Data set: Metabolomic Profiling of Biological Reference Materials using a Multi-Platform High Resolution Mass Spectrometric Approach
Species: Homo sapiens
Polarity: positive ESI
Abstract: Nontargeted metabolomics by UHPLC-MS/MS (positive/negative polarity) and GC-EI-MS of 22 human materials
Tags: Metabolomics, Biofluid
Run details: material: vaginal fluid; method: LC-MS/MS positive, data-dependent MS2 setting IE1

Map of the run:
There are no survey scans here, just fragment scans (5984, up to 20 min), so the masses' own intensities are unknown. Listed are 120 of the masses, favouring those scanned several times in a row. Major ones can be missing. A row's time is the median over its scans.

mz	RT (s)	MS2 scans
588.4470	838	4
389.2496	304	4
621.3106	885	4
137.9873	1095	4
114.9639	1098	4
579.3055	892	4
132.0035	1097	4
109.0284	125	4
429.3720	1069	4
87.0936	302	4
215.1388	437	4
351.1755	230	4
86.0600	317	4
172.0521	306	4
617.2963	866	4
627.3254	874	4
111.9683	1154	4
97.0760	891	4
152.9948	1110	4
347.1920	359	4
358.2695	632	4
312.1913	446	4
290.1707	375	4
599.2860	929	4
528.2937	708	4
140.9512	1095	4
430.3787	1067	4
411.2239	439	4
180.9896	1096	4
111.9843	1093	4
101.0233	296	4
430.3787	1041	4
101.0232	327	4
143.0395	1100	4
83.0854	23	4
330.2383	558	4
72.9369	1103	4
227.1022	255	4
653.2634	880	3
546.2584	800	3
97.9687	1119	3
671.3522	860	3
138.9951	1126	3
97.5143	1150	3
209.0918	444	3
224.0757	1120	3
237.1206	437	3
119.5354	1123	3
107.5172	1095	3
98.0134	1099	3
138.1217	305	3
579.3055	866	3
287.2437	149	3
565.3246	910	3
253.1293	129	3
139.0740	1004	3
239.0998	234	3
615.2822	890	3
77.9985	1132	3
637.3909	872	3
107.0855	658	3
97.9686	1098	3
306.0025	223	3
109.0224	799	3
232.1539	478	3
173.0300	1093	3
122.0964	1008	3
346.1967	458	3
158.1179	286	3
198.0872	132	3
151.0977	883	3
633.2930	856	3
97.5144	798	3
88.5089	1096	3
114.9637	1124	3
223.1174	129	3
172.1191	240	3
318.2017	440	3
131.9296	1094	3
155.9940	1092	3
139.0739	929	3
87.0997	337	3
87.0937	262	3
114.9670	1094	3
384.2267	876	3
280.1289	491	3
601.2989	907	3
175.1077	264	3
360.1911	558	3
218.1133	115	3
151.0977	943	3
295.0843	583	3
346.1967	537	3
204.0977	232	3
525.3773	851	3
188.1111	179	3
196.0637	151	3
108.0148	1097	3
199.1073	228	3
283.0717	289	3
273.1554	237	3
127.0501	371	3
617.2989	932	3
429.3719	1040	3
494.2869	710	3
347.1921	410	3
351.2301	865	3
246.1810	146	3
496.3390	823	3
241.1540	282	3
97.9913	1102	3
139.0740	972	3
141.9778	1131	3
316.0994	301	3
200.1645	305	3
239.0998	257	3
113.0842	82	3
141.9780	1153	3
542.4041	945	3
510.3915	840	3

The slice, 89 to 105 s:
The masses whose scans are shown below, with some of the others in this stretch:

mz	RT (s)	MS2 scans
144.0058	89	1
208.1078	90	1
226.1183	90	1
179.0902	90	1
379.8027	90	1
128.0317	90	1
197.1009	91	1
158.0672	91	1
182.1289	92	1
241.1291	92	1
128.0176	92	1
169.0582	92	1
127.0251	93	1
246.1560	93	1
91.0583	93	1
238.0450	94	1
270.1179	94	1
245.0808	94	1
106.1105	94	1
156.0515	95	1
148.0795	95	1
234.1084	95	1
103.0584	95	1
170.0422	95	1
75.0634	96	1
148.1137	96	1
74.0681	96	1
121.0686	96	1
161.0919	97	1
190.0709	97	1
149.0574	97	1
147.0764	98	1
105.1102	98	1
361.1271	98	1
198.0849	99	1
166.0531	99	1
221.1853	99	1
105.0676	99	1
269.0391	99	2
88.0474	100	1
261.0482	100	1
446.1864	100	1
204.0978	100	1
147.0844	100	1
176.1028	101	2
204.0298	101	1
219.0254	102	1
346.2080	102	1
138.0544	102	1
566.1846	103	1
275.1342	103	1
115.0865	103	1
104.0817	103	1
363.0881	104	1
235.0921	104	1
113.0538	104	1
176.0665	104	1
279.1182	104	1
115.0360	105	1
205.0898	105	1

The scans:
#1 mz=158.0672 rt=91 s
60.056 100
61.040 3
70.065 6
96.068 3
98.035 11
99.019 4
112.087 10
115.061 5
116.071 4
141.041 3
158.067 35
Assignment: Ion C4H8N5O2+, likely [M+H]+ of C4H7N5O2; structure open. Estimated probability 0.96.
Chance of each structure for C4H7N5O2 [M+H]+: 5-guanidinohydantoin, N=C(N)NC1NC(=O)NC1=O: 24% | (2-amino-5-oxo-1,4-dihydroimidazol-4-yl)urea, NC(=O)NC1N=C(N)NC1=O: 5% | something else: 71%

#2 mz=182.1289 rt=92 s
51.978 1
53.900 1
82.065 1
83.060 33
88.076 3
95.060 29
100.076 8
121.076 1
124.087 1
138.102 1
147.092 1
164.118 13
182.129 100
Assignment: Ion C9H16N3O+, likely [M+H]+ of C9H15N3O; structure open. Estimated probability 0.98.

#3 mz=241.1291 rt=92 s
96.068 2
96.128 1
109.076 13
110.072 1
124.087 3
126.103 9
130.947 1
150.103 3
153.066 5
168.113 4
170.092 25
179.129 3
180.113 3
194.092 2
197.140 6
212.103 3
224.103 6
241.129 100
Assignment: Assigned ions: 170.092 C7H12N3O2+, 126.103 C6H12N3+, 109.076 C6H9N2+. [M+H]+, C10H16N4O3, Cn1cncc1CC(NC(=O)CCN)C(=O)O, Anserine [level 2]

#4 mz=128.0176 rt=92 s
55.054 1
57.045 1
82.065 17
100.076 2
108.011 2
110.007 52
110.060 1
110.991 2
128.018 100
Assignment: Neutral losses: H2O to 110.007.

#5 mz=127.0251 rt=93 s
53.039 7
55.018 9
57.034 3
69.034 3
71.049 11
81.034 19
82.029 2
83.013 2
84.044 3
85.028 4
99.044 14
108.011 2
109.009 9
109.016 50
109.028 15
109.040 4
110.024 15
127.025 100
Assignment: Best ion formula, uncertain: C2H8NO3S+. What was isolated is the M+1 isotope of that ion.

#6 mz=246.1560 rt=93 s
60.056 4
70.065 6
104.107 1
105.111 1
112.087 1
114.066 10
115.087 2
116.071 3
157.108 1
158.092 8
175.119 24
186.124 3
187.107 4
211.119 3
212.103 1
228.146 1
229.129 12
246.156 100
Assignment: Level 3: related to the [M+H]+ ion of 2-(2-amino-5-carbamimidamidopentanamido)-3-methylpentanoic acid, CCC(C)C(NC(=O)C(N)CCCN=C(N)N)C(=O)O, with -C3H6 (-42.0470 Da). Likely C9H19N5O3, observed as [M+H]+. The link is tentative.

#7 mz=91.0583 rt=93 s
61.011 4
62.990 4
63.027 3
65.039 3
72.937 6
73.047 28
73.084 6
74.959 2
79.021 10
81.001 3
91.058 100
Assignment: Neutral losses: H2O to 73.047.

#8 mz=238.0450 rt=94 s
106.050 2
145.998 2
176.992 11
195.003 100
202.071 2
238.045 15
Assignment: Tentatively glycerol-3-phosphoethanolamine, NCCOP(=O)(O)OCC(O)CO (C5H14NO6P, [M+Na]+). Estimated probability 0.61.
Chance of each structure for C5H14NO6P [M+Na]+: glycerol-3-phosphoethanolamine, NCCOP(=O)(O)OCC(O)CO: 61% | something else: 39%

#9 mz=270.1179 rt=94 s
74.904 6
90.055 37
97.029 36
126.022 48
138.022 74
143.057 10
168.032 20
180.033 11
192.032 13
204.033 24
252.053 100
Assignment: Best ion formula, uncertain: C9H20NO8+. Another ion of the same compound would help confirm this. Much of the strong signal is not assigned to this ion.

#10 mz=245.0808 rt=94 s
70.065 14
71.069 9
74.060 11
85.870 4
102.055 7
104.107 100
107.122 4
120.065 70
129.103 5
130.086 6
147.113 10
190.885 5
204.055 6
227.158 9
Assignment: Fragments with one fitting formula: 147.113 C6H15N2O2+, 120.065 C4H10NO3+, 104.107 C5H14NO+, 74.060 C3H8NO+, 70.065 C4H8N+. Possible markers: 104.107 (choline).

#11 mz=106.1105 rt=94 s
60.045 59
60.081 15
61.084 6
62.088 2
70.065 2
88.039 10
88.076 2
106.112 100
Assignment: Fragments with one fitting formula: 60.081 C3H10N+.

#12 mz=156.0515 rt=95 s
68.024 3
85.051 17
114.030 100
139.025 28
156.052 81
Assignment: Fragments: 139.025 C4H3N4O2+, 114.030 C3H4N3O2+. Ion C4H6N5O2+, likely [M+H]+ of C4H5N5O2; structure open. Estimated probability 0.97.
Chance of each structure for C4H5N5O2 [M+H]+: 2-(4,5-dioxo-1H-imidazol-2-yl)guanidine, NC(N)=NC1=NC(=O)C(=O)N1: 35% | 1-(2,5-dioxoimidazolidin-4-ylidene)guanidine, N=C(N)N=C1NC(=O)NC1=O: 12% | 2,4-diamino-5-nitroso-1H-pyrimidin-6-one, Nc1nc(N)c(N=O)c(=O)[nH]1: 6% | something else: 47%

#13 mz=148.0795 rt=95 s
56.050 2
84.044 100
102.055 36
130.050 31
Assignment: [M+H]+ of C5H10N2O3, probably Glutamine, NC(=O)CCC(N)C(=O)O. What was isolated is the M+1 isotope of that ion. Estimated probability 0.83.

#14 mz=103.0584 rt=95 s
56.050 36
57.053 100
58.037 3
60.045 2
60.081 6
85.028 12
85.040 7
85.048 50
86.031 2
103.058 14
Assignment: Best ion formula, uncertain: C4H8NO2+. What was isolated is the M+1 isotope of that ion.

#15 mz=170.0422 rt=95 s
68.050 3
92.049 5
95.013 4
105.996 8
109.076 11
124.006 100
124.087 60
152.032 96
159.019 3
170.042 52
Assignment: Composition C5H9NNaO4+; not identified further.

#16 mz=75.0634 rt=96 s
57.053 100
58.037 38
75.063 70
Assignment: Composition C3H8NO+; not identified further. What was isolated is the M+1 isotope of that ion.

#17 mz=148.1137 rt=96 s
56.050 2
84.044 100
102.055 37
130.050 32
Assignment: Unknown.

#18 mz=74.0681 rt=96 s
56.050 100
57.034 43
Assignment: Composition C4H9O+; not identified further. What was isolated is the M+1 isotope of that ion.

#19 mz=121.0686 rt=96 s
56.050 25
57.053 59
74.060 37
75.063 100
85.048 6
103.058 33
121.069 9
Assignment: Composition C4H10NO3+; not identified further. What was isolated is the M+1 isotope of that ion.

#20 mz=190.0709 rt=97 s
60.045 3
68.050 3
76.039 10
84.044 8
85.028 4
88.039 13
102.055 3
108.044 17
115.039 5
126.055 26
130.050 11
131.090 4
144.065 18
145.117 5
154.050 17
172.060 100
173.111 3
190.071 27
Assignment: Ion C7H12NO5+, likely [M+H]+ of C7H11NO5; structure open. Estimated probability 0.82.

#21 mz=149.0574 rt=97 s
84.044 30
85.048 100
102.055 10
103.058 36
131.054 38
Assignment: Fragments with one fitting formula: 102.055 C4H8NO2+, 84.044 C4H6NO+. Possible markers: 84.044 (glutamate or glutamine fragment).

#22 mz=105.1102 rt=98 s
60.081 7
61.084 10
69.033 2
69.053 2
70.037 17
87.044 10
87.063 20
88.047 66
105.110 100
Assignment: Composition C5H14NO+; not identified further. What was isolated is the M+1 isotope of that ion.

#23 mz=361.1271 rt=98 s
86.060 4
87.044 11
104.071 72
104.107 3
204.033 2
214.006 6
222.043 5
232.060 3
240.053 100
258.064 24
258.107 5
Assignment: Fragments with one fitting formula: 104.071 C4H10NO2+, 87.044 C4H7O2+.

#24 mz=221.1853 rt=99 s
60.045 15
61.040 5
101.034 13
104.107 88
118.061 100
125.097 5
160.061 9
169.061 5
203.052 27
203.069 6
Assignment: Fragments with one fitting formula: 104.107 C5H14NO+, 60.045 C2H6NO+. Possible markers: 104.107 (choline).

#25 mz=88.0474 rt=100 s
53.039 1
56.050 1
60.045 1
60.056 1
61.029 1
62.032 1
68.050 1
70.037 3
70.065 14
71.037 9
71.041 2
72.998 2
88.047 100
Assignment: Neutral losses: H2O to 70.037.

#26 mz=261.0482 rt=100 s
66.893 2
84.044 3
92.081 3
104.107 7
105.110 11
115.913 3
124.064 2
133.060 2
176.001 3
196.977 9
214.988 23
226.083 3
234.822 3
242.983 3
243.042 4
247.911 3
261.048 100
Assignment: Fragments with one fitting formula: 84.044 C4H6NO+.

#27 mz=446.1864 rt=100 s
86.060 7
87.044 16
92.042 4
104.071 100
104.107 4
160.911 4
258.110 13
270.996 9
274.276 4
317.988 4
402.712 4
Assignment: Best ion formula, uncertain: C16H32NO13+. This scan alone may not settle the call. Estimated probability 0.69.
Chance of each structure: O=C(O)CCCOC1OC(CO)C(OC2OC(CO)C(O)C(O)C2O)C(O)C1O as [M+NH4]+: 10% | CC(O)N(OCC1OC(OC2(CO)OC(CO)C(O)C2O)C(O)C(O)C1O)C(C)O as [M+H]+: 9% | OCCN(CCO)OCC1OC(OC2(CO)OC(CO)C(O)C2O)C(O)C(O)C1O as [M+H]+: 8% | CC(C)OC(=O)OC1OC(CO)C(OC2OC(CO)C(O)C(O)C2O)C(O)C1O as [M+NH4]+: 3% | something else: 70%

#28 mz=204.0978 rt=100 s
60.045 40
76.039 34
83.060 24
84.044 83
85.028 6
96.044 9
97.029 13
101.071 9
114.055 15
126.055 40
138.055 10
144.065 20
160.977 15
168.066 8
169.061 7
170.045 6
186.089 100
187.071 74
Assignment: Composition C7H14N3O4+; not identified further. Estimated probability 1.00. Class: Carboxylic acids and derivatives.

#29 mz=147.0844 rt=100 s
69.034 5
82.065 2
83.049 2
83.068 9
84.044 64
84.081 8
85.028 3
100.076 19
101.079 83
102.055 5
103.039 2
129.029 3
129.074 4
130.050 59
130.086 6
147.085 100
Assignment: Ion C6H12NO3+, likely [M+H]+ of C6H11NO3; structure open. Estimated probability 0.92. Class: Carboxylic acids and derivatives. What was isolated is the M+1 isotope of that ion.

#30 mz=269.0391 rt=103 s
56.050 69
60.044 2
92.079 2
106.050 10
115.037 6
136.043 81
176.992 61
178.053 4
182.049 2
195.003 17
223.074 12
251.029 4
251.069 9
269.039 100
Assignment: Composition C6H15NaO8P+; not identified further. This scan alone may not settle the call.

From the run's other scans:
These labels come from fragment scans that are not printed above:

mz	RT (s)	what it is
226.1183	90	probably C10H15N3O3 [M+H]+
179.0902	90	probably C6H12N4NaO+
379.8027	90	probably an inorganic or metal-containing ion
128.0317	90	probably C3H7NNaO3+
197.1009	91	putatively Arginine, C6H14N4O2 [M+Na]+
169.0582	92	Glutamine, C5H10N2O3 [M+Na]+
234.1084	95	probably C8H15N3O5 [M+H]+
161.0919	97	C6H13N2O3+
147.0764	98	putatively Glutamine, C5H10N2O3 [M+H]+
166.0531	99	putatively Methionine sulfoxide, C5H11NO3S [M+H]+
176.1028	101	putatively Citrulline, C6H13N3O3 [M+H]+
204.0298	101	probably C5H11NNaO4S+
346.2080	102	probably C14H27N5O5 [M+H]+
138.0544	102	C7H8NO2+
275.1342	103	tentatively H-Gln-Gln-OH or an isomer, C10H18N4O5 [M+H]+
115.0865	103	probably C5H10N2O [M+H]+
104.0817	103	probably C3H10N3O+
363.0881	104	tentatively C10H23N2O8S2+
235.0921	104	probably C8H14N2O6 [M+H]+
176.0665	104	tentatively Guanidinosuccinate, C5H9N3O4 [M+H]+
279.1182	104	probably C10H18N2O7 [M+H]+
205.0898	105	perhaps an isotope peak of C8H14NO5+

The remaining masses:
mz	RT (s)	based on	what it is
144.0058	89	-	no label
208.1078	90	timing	probably [M+H-H2O]+ of the molecule that gives 226.1183 (C10H15N3O3)
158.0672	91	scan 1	probably C4H7N5O2 [M+H]+
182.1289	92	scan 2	probably C9H15N3O [M+H]+
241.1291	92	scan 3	putatively Anserine, C10H16N4O3 [M+H]+
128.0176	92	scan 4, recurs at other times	no label (perhaps background, or a peak's tail)
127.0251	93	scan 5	perhaps an isotope peak of C2H8NO3S+
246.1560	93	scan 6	probably C9H19N5O3 [M+H]+
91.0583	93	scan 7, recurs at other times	no label (perhaps background, or a peak's tail)
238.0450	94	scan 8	tentatively glycerol-3-phosphoethanolamine, C5H14NO6P [M+Na]+
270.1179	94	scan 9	tentatively C9H20NO8+ (the spectrum may be mixed)
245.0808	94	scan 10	no label
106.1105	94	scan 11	no label
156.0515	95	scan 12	probably C4H5N5O2 [M+H]+
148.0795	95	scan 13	perhaps an isotope peak of C5H11N2O3+
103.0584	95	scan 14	perhaps an isotope peak of C4H8NO2+
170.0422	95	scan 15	probably C5H9NNaO4+
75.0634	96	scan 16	perhaps an isotope peak of C3H8NO+
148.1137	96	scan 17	no label
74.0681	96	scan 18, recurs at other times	perhaps an isotope peak of C4H9O+ (perhaps background, or a peak's tail)
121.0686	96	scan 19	perhaps an isotope peak of C4H10NO3+
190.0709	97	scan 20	probably C7H11NO5 [M+H]+
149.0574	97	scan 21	no label
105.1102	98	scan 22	perhaps an isotope peak of C5H14NO+
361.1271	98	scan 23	no label
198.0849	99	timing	probably [M+Na]+ of the molecule that gives 176.1028 (putatively Citrulline)
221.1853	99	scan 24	no label
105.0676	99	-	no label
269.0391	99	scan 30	probably C6H15NaO8P+
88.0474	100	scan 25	no label
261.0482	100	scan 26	no label
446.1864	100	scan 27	tentatively C16H32NO13+
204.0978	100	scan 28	C7H14N3O4+
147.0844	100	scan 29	perhaps an isotope peak of C6H12NO3+
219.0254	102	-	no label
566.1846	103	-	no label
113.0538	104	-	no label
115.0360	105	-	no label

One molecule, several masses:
- At 90 s, 2 masses probably come from one molecule, C10H15N3O3: 226.1183 [M+H]+ and 208.1078 [M+H-H2O]+.
- At 101 s, 2 masses probably come from one molecule, putatively Citrulline (C6H13N3O3): 176.1028 [M+H]+ and 198.0849 [M+Na]+.